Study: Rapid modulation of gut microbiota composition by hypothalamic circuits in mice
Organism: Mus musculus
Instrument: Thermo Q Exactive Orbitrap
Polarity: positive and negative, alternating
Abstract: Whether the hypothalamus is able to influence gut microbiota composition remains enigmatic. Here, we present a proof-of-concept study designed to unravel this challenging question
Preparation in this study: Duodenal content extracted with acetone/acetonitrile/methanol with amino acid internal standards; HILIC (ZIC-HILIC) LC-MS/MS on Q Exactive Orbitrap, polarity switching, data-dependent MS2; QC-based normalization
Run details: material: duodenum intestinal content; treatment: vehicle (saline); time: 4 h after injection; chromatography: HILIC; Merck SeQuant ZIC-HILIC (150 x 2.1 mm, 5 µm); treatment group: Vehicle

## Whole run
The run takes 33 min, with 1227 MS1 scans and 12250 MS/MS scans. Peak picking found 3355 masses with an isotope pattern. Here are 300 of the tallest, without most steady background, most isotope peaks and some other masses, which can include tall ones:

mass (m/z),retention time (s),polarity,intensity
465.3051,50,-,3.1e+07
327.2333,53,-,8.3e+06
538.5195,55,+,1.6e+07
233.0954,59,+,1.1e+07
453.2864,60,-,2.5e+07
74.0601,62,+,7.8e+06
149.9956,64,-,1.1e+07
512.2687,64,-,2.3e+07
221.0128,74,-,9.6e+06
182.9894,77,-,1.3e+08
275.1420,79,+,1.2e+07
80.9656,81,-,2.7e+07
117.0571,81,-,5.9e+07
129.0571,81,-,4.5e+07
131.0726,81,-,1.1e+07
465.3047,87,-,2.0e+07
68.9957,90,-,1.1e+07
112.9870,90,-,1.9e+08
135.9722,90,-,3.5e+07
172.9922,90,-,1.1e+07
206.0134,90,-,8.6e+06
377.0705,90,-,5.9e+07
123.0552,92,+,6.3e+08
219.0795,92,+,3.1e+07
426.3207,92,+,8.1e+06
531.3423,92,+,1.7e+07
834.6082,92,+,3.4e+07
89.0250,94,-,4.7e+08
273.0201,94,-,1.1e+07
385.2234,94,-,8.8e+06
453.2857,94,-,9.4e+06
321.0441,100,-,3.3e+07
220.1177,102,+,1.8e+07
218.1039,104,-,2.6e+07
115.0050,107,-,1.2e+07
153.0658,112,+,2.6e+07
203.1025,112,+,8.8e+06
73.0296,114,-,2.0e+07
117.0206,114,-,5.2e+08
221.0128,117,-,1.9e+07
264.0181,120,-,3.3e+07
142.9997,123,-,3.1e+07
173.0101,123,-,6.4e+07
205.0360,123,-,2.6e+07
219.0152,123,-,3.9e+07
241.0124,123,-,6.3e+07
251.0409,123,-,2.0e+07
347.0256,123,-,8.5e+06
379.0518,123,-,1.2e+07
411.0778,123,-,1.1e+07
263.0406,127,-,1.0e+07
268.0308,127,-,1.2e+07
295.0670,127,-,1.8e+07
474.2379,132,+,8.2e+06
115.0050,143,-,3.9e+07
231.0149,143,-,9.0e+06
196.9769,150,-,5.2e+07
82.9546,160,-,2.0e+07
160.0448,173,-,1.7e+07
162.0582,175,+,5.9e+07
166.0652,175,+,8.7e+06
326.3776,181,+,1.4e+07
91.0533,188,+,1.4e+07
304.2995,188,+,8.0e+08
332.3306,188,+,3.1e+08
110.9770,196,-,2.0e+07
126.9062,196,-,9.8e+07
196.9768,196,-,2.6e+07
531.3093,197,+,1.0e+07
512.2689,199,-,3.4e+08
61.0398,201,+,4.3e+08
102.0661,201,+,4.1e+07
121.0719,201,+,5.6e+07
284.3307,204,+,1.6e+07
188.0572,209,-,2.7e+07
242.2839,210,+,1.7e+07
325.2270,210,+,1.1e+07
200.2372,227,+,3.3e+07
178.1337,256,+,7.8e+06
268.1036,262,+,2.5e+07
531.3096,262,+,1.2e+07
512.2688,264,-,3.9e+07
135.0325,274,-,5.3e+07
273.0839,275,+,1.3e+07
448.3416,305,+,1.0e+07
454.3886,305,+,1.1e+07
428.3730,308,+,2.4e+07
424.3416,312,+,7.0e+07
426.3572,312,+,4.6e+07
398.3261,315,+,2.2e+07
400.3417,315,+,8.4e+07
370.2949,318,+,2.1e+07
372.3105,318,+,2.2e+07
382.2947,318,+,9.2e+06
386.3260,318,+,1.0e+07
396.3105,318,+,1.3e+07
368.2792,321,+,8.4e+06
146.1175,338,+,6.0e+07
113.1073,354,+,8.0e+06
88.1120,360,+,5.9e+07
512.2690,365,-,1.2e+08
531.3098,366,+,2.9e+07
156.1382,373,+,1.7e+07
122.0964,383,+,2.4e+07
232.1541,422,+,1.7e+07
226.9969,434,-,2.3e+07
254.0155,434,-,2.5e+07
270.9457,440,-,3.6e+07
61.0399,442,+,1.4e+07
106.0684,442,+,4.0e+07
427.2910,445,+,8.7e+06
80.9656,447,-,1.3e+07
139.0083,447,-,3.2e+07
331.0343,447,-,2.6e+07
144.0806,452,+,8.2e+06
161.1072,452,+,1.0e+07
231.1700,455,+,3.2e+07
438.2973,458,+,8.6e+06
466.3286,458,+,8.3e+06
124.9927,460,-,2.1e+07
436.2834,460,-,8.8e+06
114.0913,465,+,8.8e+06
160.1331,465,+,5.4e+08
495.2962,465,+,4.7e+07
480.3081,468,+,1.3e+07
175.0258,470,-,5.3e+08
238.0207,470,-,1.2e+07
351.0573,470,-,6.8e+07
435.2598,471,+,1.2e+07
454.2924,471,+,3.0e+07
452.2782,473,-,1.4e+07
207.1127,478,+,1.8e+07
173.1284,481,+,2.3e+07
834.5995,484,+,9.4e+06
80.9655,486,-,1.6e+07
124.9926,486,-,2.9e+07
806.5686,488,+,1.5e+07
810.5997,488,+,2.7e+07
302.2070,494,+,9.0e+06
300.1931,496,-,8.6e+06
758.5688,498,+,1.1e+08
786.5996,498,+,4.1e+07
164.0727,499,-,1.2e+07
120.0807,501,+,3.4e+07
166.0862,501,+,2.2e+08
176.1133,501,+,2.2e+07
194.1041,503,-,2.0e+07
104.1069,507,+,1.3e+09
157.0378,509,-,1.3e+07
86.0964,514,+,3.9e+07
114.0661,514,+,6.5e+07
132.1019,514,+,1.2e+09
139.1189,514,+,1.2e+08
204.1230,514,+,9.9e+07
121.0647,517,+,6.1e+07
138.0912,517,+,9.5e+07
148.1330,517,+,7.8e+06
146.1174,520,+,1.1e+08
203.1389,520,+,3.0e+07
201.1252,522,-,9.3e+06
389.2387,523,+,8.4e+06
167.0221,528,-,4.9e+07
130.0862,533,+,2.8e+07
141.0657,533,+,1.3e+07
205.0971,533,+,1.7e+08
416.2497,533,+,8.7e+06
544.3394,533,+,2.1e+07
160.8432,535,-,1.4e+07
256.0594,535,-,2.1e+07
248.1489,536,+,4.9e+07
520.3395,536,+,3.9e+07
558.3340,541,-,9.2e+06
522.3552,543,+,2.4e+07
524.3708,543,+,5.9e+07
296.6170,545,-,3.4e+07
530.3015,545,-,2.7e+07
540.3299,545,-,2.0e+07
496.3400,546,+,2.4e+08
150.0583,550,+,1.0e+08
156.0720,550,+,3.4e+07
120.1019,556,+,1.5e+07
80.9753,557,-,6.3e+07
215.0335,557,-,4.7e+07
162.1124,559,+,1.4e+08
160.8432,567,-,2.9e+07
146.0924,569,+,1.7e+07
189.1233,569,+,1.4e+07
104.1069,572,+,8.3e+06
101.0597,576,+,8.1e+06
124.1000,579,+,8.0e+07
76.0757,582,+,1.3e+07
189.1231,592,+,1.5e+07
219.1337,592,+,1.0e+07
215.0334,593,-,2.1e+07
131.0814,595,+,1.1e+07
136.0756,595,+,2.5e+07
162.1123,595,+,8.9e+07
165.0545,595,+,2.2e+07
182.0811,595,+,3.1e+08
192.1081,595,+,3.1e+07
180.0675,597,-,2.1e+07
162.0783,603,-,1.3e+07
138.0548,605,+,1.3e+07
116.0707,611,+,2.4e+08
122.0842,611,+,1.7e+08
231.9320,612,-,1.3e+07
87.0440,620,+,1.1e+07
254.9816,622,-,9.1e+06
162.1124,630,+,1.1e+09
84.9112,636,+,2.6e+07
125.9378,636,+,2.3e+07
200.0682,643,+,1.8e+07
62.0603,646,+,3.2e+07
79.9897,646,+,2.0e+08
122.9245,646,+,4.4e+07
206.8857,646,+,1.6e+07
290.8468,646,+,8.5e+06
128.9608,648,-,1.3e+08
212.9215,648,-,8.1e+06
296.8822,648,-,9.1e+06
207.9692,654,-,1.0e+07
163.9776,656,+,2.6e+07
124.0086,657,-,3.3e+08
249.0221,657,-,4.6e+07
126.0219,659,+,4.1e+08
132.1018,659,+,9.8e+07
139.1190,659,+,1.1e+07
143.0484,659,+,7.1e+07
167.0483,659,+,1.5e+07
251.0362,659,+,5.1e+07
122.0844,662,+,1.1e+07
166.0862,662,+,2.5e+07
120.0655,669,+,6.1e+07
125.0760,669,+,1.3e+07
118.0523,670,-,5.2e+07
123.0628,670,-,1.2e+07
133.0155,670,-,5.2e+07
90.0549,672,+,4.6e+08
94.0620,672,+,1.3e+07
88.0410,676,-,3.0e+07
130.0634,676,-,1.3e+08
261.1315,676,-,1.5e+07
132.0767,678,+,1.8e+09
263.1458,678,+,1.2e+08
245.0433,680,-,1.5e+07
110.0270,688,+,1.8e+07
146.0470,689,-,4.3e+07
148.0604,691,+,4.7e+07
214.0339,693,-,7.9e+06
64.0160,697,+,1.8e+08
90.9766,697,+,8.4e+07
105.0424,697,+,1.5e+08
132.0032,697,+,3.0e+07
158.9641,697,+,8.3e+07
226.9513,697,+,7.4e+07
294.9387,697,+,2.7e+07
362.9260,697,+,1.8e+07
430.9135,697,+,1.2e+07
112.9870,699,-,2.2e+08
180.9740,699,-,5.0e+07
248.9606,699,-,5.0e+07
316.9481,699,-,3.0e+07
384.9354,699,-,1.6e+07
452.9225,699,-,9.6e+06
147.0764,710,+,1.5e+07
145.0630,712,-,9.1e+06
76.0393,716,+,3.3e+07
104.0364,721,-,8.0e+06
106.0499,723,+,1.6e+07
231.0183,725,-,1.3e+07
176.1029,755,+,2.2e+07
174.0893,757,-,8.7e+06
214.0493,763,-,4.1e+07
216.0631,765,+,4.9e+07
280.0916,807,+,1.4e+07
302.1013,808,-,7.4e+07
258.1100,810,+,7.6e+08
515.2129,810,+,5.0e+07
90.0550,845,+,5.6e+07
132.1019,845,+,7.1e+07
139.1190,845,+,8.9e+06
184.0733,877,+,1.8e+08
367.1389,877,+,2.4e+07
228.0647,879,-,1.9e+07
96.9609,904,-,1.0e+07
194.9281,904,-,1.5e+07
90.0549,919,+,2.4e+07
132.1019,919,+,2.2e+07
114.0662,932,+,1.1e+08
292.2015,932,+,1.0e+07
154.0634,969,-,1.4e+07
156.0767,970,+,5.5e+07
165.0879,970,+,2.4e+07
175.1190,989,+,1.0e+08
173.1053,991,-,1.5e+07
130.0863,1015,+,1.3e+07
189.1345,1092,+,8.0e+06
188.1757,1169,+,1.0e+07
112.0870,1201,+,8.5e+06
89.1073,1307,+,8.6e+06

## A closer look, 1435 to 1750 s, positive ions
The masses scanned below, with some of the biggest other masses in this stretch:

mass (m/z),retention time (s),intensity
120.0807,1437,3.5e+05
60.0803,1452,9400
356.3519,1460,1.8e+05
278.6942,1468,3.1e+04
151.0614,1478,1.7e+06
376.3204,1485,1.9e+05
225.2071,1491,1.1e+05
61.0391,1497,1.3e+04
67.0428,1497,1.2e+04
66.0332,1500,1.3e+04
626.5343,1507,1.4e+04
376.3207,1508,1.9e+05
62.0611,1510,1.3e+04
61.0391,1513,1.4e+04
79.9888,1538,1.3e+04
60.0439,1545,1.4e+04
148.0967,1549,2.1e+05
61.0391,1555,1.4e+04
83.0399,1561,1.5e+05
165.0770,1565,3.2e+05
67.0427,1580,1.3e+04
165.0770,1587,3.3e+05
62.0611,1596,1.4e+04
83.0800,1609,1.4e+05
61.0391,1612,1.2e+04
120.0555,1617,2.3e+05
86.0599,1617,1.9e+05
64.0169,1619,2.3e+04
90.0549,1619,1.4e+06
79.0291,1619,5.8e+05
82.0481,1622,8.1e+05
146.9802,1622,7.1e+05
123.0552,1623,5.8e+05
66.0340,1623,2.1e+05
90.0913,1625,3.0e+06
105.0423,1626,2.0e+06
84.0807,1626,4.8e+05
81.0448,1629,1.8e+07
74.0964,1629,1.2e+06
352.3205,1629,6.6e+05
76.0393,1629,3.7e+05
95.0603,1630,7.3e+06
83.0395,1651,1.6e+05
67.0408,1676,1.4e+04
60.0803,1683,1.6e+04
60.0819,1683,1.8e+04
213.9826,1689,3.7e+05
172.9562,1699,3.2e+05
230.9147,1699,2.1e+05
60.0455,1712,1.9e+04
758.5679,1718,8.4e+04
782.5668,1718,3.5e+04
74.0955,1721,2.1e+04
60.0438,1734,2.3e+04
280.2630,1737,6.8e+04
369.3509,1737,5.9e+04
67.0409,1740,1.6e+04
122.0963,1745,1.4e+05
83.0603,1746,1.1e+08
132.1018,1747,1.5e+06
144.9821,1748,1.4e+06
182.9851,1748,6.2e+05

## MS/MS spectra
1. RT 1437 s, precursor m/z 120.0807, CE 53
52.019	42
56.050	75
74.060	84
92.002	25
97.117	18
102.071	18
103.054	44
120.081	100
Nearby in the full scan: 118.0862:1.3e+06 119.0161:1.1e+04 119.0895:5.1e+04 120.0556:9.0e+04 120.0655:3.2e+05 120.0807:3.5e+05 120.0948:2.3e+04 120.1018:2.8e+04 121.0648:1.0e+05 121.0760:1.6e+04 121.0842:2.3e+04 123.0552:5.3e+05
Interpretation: Composition C8H10N+; not identified further. Another ion of the same compound would help confirm this. The spectrum may be mixed.
Assigned peaks: 52.019: C3H2N+ (C5H8 lost); 56.050: C3H6N+ (C5H4 lost); 103.054: C8H7+ (NH3 lost); 120.081: C8H10N+ precursor

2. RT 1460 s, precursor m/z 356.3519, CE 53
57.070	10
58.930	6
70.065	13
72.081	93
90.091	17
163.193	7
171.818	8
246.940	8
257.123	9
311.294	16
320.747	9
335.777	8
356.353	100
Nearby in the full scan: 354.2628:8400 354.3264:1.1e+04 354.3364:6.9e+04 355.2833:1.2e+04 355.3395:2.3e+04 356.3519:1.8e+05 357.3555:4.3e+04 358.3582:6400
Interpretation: Ion C22H46NO2+, likely [M+H]+ of C22H45NO2; structure open. Class: Fatty Acyls.
Candidates for C22H45NO2 [M+H]+, with the chance of each: 2-(dimethylamino)ethyl octadecanoate, CCCCCCCCCCCCCCCCCC(=O)OCCN(C)C: 0.28; 1-(dimethylamino)ethyl octadecanoate, CCCCCCCCCCCCCCCCCC(=O)OC(C)N(C)C: 0.04; other: 0.68
Assigned peaks: 57.070: C4H9+; 70.065: C4H8N+; 72.081: C4H10N+; 90.091: C4H12NO+; 311.294: C20H39O2+ (C2H7N lost); 356.353: C22H46NO2+ precursor

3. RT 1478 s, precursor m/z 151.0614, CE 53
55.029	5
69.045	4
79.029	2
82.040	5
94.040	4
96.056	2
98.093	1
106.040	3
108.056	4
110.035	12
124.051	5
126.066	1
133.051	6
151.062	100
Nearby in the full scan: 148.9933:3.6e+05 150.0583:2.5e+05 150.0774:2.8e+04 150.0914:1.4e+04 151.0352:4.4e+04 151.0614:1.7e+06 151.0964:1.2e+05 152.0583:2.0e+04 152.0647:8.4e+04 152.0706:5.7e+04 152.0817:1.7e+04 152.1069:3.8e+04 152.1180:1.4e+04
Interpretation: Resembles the [M+H]+ spectrum of 3-methyladenine (Cn1cnc(N)c2ncnc1-2, m/z 150.0774); the precursor differs by +O -HN. Ion C6H7N4O+, neutral C6H6N4O. The formula is firmer than the structure.
Assigned peaks: 55.029: C2H3N2+ (C4H4N2O lost); 69.045: C3H5N2+ (C3H2N2O lost); 79.029: C4H3N2+ (C2H4N2O lost); 82.040: C3H4N3+ (C3H3NO lost); 94.040: C4H4N3+ (C2H3NO lost); 96.056: C4H6N3+ (C2HNO lost); 106.040: C5H4N3+ (CH3NO lost); 108.056: C5H6N3+ (HNCO lost); 110.035: C4H4N3O+ (C2H3N lost); 124.051: C5H6N3O+ (HCN lost); 133.051: C6H5N4+ (H2O lost); 151.062: C6H7N4O+ precursor

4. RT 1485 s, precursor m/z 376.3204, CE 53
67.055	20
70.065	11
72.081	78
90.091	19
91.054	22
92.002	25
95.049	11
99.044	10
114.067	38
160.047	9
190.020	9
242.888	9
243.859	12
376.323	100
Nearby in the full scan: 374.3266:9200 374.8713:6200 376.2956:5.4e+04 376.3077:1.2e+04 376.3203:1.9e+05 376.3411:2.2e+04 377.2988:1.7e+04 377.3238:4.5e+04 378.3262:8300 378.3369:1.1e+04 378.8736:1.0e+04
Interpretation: Ion C24H42NO2+, likely [M+H]+ of C24H41NO2; structure open.
Candidates for C24H41NO2 [M+H]+, with the chance of each: CCCCCC=CCC=CCC=CCC=CCCCC(=O)OCCN(C)C: 0.46; CCCCCCC#CC1CCCC1CC=CCCCC(=O)OCCN(C)C: 0.09; N-(4-hydroxybutyl)icosa-5,8,11,14-tetraenamide, CCCCCC=CCC=CCC=CCC=CCCCC(=O)NCCCCO: 0.08; other: 0.37
Assigned peaks: 67.055: C5H7+; 70.065: C4H8N+; 72.081: C4H10N+; 90.091: C4H12NO+; 91.054: C7H7+; 95.049: C6H7O+; 99.044: C5H7O2+; 376.323: C24H42NO2+ precursor

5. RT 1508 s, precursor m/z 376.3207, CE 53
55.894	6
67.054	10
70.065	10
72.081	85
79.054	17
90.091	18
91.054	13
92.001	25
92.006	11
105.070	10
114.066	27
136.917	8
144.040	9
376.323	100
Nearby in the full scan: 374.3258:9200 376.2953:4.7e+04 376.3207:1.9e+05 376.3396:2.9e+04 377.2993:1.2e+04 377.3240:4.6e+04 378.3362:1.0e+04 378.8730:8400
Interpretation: Ion C24H42NO2+, likely [M+H]+ of C24H41NO2; structure open.
Candidates for C24H41NO2 [M+H]+, with the chance of each: CCCCCC=CCC=CCC=CCC=CCCCC(=O)OCCN(C)C: 0.46; CCCCCCC#CC1CCCC1CC=CCCCC(=O)OCCN(C)C: 0.09; N-(4-hydroxybutyl)icosa-5,8,11,14-tetraenamide, CCCCCC=CCC=CCC=CCC=CCCCC(=O)NCCCCO: 0.08; other: 0.37
Assigned peaks: 67.054: C5H7+; 70.065: C4H8N+; 72.081: C4H10N+; 79.054: C6H7+; 90.091: C4H12NO+; 91.054: C7H7+; 105.070: C8H9+; 376.323: C24H42NO2+ precursor

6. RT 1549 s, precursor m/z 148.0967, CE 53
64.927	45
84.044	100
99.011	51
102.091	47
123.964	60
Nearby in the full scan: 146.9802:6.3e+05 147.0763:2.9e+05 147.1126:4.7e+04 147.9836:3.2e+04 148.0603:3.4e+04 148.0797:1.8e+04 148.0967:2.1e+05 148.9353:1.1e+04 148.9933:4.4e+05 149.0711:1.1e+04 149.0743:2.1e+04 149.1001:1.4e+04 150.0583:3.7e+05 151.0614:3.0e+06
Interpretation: Composition C6H14NO3+; not identified further. Much of the strong signal is not assigned to this ion.

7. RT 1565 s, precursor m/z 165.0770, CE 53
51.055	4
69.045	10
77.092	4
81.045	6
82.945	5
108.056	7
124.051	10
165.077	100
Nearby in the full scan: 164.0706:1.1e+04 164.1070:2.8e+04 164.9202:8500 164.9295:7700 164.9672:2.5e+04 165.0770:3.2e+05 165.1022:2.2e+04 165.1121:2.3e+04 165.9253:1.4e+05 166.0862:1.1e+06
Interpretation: Composition C7H9N4O+; not identified further.
Assigned peaks: 69.045: C3H5N2+ (C4H4N2O lost); 81.045: C4H5N2+ (C3H4N2O lost); 108.056: C5H6N3+ (C2H3NO lost); 124.051: C5H6N3O+ (C2H3N lost); 165.077: C7H9N4O+ precursor

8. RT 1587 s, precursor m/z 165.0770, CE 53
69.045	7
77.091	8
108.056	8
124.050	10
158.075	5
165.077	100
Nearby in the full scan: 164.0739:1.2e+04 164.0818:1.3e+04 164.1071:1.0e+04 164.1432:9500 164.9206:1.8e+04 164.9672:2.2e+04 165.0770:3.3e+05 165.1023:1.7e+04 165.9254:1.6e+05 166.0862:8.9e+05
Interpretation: Composition C7H9N4O+; not identified further. Class: Imidazopyrimidines.
Assigned peaks: 69.045: C3H5N2+ (C4H4N2O lost); 108.056: C5H6N3+ (C2H3NO lost); 124.050: C5H6N3O+ (C2H3N lost); 165.077: C7H9N4O+ precursor

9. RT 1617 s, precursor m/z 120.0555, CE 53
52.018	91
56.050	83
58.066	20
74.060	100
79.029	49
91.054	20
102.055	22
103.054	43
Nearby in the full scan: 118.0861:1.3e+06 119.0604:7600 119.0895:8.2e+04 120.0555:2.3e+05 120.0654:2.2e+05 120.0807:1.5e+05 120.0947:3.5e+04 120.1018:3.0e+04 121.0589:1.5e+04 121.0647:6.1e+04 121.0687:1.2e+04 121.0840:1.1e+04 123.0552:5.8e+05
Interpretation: Composition C6H6N3+; not identified further. A better scan would help confirm this. The spectrum may be mixed.

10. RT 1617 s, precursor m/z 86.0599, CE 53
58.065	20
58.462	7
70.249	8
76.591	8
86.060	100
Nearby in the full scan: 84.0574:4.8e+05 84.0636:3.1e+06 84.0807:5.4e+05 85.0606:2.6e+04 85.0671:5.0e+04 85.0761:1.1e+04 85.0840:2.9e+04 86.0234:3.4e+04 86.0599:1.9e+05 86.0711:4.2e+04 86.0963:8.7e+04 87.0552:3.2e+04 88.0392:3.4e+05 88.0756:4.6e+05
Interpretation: Composition C4H8NO+; not identified further. A better scan would help confirm this.

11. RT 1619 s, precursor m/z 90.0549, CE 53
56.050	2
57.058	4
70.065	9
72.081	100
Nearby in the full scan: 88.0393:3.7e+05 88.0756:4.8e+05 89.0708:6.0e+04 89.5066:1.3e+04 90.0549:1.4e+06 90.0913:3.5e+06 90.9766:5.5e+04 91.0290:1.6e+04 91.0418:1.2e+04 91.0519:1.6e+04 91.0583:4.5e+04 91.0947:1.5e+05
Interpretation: Composition C3H8NO2+; not identified further. Much of the strong signal is not assigned to this ion. The spectrum may be mixed.

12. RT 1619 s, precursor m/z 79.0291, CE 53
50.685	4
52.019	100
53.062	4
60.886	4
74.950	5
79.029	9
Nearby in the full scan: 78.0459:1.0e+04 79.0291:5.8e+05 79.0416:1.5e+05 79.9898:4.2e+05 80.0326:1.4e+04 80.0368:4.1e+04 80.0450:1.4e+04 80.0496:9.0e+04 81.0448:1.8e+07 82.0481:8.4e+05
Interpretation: Ion C4H3N2+, likely [M+H]+ of C4H2N2; structure open.
Assigned peaks: 52.019: C3H2N+ (HCN lost); 79.029: C4H3N2+ precursor

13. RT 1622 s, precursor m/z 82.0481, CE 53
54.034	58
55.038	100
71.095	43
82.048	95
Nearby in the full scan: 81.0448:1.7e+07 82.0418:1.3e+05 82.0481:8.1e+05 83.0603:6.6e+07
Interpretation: Composition C4H5N2+; not identified further. The selected precursor is its M+1 isotope peak.

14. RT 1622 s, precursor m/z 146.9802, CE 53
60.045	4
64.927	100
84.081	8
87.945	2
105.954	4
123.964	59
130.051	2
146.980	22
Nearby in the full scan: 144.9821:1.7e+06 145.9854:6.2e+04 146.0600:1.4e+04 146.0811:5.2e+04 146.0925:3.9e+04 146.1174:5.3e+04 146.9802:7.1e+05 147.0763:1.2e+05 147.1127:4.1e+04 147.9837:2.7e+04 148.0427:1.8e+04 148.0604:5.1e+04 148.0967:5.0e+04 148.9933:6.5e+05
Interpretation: Likely inorganic or metal-containing ion.

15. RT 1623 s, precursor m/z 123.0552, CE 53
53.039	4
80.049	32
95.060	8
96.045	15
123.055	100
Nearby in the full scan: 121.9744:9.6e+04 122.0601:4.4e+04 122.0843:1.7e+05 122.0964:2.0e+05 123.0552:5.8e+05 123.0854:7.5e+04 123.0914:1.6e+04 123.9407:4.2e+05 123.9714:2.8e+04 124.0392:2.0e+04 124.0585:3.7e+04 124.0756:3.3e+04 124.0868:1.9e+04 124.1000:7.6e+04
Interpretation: [M+H]+ of C6H6N2O, probably Nicotinamide, NC(=O)c1cccnc1.
Candidates for C6H6N2O [M+H]+, with the chance of each: Nicotinamide, NC(=O)c1cccnc1: 0.89; Isonicotinamide, NC(=O)c1ccncc1: 0.04; other: 0.07
Assigned peaks: 53.039: C4H5+ (C2H2N2O lost); 80.049: C5H6N+ (HNCO lost); 95.060: C5H7N2+ (CO lost); 96.045: C5H6NO+ (HCN lost); 123.055: C6H7N2O+ precursor

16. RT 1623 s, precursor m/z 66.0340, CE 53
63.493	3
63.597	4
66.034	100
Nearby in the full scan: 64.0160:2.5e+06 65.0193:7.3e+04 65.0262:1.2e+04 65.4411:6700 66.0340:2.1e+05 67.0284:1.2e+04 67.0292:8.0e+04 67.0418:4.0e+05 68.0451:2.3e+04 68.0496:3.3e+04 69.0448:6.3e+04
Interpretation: Ion formula probably C4H4N+. Another ion of the same compound would help confirm this.

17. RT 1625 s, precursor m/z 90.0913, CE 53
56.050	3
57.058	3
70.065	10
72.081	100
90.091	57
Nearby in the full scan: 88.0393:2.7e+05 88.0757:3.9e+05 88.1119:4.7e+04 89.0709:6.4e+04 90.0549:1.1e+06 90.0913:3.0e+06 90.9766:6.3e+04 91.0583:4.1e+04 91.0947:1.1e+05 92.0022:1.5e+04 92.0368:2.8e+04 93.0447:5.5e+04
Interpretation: [M+H]+ of C4H11NO, probably Dimethylethanolamine, CN(C)CCO.
Candidates for C4H11NO [M+H]+, with the chance of each: Dimethylethanolamine, CN(C)CCO: 0.77; other: 0.23
Assigned peaks: 72.081: C4H10N+ (H2O lost); 90.091: C4H12NO+ precursor

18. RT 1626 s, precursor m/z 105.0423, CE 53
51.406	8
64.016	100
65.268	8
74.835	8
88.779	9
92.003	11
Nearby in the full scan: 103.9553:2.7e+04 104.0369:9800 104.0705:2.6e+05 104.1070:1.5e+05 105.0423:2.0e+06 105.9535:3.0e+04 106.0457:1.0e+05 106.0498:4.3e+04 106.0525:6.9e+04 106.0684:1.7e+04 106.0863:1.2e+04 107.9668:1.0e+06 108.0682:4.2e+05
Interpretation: Composition C4H6N2Na+; not identified further. Another ion of the same compound would help confirm this.
Assigned peaks: 64.016: C2H3NNa+ (C2H3N lost)

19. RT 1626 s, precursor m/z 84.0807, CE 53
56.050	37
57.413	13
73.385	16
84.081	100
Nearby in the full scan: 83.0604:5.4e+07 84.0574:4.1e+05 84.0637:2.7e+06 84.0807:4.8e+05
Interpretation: Composition C5H10N+; not identified further. A better scan would help confirm this. The spectrum may be mixed.
Candidates for C5H9N [M+H]+, with the chance of each: Pentanenitrile, CCCCC#N: 0.09; 2-Methylbutyronitrile, CCC(C)C#N: 0.04; other: 0.87
Assigned peaks: 56.050: C3H6N+ (C2H4 lost); 84.081: C5H10N+ precursor

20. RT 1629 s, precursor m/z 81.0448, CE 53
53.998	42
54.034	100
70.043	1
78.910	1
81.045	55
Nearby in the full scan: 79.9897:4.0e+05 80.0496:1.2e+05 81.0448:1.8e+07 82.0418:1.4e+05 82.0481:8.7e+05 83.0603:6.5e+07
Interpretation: Ion formula probably C4H5N2+.
Candidates for C4H4N2 [M+H]+, with the chance of each: Pyrimidine, c1cncnc1: 0.17; Pyrazine, c1cnccn1: 0.08; Pyridazine, c1ccnnc1: 0.04; other: 0.71
Assigned peaks: 54.034: C3H4N+ (HCN lost); 81.045: C4H5N2+ precursor

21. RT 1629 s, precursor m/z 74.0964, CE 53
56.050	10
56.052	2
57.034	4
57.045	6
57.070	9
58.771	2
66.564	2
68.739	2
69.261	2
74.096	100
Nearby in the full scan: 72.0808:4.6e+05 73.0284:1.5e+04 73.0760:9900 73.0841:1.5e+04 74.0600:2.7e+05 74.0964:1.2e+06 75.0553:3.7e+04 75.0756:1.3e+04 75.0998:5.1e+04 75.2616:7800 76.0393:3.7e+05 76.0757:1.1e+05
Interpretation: Composition C4H12N+; not identified further.

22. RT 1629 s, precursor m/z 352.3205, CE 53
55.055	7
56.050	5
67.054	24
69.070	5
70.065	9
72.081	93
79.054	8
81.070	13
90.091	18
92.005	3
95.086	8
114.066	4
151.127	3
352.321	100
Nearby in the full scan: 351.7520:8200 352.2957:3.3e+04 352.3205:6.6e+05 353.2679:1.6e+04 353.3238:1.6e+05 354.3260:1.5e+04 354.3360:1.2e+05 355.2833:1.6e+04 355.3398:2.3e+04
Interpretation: [M+H]+ of C22H41NO2; a weak lead is 2-(dimethylamino)ethyl (9Z,12Z)-octadeca-9,12-dienoate, CCCCCC=CCC=CCCCCCCCC(=O)OCCN(C)C or something close to it. Class: Fatty Acyls.
Assigned peaks: 55.055: C4H7+; 56.050: C3H6N+; 67.054: C5H7+; 69.070: C5H9+; 70.065: C4H8N+; 72.081: C4H10N+; 79.054: C6H7+; 81.070: C6H9+; 90.091: C4H12NO+; 95.086: C7H11+; 352.321: C22H42NO2+ precursor

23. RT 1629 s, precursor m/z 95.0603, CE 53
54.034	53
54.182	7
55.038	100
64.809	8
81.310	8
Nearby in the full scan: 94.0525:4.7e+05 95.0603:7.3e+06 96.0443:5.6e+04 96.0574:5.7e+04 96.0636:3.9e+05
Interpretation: Composition C5H7N2+; not identified further. Much of the strong signal is not assigned to this ion.

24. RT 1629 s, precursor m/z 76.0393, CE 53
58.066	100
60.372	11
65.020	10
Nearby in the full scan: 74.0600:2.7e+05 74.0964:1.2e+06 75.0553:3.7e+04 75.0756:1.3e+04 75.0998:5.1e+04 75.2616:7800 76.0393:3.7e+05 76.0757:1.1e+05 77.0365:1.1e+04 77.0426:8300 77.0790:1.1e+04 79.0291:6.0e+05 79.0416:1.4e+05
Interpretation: Composition C2H6NO2+; not identified further. A better scan would help confirm this. Much of the strong signal is not assigned to this ion.

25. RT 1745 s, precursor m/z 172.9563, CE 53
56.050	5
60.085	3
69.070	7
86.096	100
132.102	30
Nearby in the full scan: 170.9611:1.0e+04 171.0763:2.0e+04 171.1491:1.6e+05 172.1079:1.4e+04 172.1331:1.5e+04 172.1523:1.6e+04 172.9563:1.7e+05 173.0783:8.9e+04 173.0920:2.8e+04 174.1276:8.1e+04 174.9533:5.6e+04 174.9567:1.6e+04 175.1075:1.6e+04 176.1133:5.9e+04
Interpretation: No formula scored well. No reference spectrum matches.

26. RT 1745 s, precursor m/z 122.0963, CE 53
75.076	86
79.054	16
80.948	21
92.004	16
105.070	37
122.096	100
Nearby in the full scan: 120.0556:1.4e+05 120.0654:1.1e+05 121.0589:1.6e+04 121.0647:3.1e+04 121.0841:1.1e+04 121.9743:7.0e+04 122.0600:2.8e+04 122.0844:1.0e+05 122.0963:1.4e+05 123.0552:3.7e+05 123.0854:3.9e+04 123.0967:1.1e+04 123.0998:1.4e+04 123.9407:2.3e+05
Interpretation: Composition C8H12N+; not identified further. The spectrum may be mixed.

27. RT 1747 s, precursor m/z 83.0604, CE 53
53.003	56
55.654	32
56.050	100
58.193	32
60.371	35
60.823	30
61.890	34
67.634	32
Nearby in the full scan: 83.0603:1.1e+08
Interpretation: Ion C4H7N2+, likely [M+H]+ of C4H6N2; structure open. Much of the strong signal is not assigned to this ion.

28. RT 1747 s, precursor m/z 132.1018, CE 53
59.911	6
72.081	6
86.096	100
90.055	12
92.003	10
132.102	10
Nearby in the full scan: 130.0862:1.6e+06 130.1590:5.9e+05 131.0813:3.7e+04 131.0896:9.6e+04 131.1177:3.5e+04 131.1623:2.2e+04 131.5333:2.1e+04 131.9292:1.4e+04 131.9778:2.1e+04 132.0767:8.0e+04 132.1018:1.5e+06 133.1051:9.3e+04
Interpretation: Ion C6H14NO2+, likely [M+H]+ of C6H13NO2; structure open. Class: Carboxylic acids and derivatives.
Candidates for C6H13NO2 [M+H]+, with the chance of each: Isoleucine, CCC(C)C(N)C(=O)O: 0.11; Leucine, CC(C)CC(N)C(=O)O: 0.03; other: 0.86
Assigned peaks: 72.081: C4H10N+ (C2H4O2 lost); 86.096: C5H12N+ (CH2O2 lost); 90.055: C3H8NO2+ (C3H6 lost); 132.102: C6H14NO2+ precursor

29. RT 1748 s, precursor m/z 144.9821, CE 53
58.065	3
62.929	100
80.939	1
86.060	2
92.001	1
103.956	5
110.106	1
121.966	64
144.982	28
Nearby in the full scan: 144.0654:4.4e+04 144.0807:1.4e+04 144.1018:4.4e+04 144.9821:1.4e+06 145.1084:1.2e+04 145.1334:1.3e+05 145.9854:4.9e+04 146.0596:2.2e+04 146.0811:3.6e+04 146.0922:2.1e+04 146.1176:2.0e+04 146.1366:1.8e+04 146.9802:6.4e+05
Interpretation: Likely inorganic or metal-containing ion.

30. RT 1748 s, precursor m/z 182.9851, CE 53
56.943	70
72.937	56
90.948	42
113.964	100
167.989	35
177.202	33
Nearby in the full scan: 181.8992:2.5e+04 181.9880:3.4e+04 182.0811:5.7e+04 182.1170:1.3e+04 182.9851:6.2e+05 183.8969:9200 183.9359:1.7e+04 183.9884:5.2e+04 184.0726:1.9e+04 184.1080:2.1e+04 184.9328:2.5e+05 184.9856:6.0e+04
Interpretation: Likely inorganic or metal-containing ion.

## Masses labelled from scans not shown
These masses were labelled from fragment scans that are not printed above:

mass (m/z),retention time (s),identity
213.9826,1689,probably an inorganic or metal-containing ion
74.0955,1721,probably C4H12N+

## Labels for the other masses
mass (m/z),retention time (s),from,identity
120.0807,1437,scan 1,probably C8H10N+ (the spectrum may be mixed)
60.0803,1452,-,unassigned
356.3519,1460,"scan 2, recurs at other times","probably C22H45NO2 [M+H]+ (perhaps background, or a peak's tail)"
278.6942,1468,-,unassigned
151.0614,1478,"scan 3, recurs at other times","probably C6H6N4O [M+H]+ (perhaps background, or a peak's tail)"
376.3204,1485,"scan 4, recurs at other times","probably C24H41NO2 [M+H]+ (perhaps background, or a peak's tail)"
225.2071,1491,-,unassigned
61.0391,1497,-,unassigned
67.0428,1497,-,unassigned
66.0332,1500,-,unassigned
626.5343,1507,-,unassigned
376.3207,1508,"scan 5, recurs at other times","probably C24H41NO2 [M+H]+ (perhaps background, or a peak's tail)"
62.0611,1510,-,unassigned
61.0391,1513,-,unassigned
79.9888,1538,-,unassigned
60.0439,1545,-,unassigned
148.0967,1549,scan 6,probably C6H14NO3+ (the spectrum may be mixed)
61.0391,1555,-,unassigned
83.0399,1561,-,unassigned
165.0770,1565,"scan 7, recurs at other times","C7H9N4O+ (perhaps background, or a peak's tail)"
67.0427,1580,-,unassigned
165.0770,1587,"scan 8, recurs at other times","C7H9N4O+ (perhaps background, or a peak's tail)"
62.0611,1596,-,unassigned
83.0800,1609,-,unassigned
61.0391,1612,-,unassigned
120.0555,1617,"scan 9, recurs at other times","probably C6H6N3+ (the spectrum may be mixed) (perhaps background, or a peak's tail)"
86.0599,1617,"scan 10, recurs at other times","probably C4H8NO+ (perhaps background, or a peak's tail)"
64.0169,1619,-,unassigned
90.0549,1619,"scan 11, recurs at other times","probably C3H8NO2+ (the spectrum may be mixed) (perhaps background, or a peak's tail)"
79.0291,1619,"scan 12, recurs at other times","probably C4H2N2 [M+H]+ (perhaps background, or a peak's tail)"
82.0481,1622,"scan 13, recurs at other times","perhaps an isotope peak of C4H5N2+ (perhaps background, or a peak's tail)"
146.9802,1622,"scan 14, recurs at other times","probably an inorganic or metal-containing ion (perhaps background, or a peak's tail)"
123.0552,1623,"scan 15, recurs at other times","likely Nicotinamide, C6H6N2O [M+H]+ (perhaps background, or a peak's tail)"
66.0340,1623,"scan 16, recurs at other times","tentatively C4H4N+ (perhaps background, or a peak's tail)"
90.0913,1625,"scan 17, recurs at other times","likely Dimethylethanolamine, C4H11NO [M+H]+ (perhaps background, or a peak's tail)"
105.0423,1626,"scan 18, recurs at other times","probably C4H6N2Na+ (perhaps background, or a peak's tail)"
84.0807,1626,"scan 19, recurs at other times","probably C5H10N+ (the spectrum may be mixed) (perhaps background, or a peak's tail)"
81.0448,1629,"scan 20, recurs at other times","tentatively C4H5N2+ (perhaps background, or a peak's tail)"
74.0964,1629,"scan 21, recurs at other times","probably C4H12N+ (perhaps background, or a peak's tail)"
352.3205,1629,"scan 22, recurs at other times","tentatively 2-(dimethylamino)ethyl (9Z,12Z)-octadeca-9,12-dienoate or an isomer, C22H41NO2 [M+H]+ (perhaps background, or a peak's tail)"
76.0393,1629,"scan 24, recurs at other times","probably C2H6NO2+ (the spectrum may be mixed) (perhaps background, or a peak's tail)"
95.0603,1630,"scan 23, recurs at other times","probably C5H7N2+ (the spectrum may be mixed) (perhaps background, or a peak's tail)"
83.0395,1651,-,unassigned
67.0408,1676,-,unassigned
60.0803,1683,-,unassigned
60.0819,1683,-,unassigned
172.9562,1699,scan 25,unassigned
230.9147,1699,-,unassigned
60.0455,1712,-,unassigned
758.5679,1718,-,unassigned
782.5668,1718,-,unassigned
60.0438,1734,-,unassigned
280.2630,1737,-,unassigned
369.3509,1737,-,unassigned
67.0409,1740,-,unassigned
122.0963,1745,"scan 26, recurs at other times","probably C8H12N+ (the spectrum may be mixed) (perhaps background, or a peak's tail)"
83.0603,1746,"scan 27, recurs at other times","probably C4H6N2 [M+H]+ (the spectrum may be mixed) (perhaps background, or a peak's tail)"
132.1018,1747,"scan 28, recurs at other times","probably C6H13NO2 [M+H]+ (perhaps background, or a peak's tail)"
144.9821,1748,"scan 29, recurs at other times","probably an inorganic or metal-containing ion (perhaps background, or a peak's tail)"
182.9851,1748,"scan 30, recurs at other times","probably an inorganic or metal-containing ion (perhaps background, or a peak's tail)"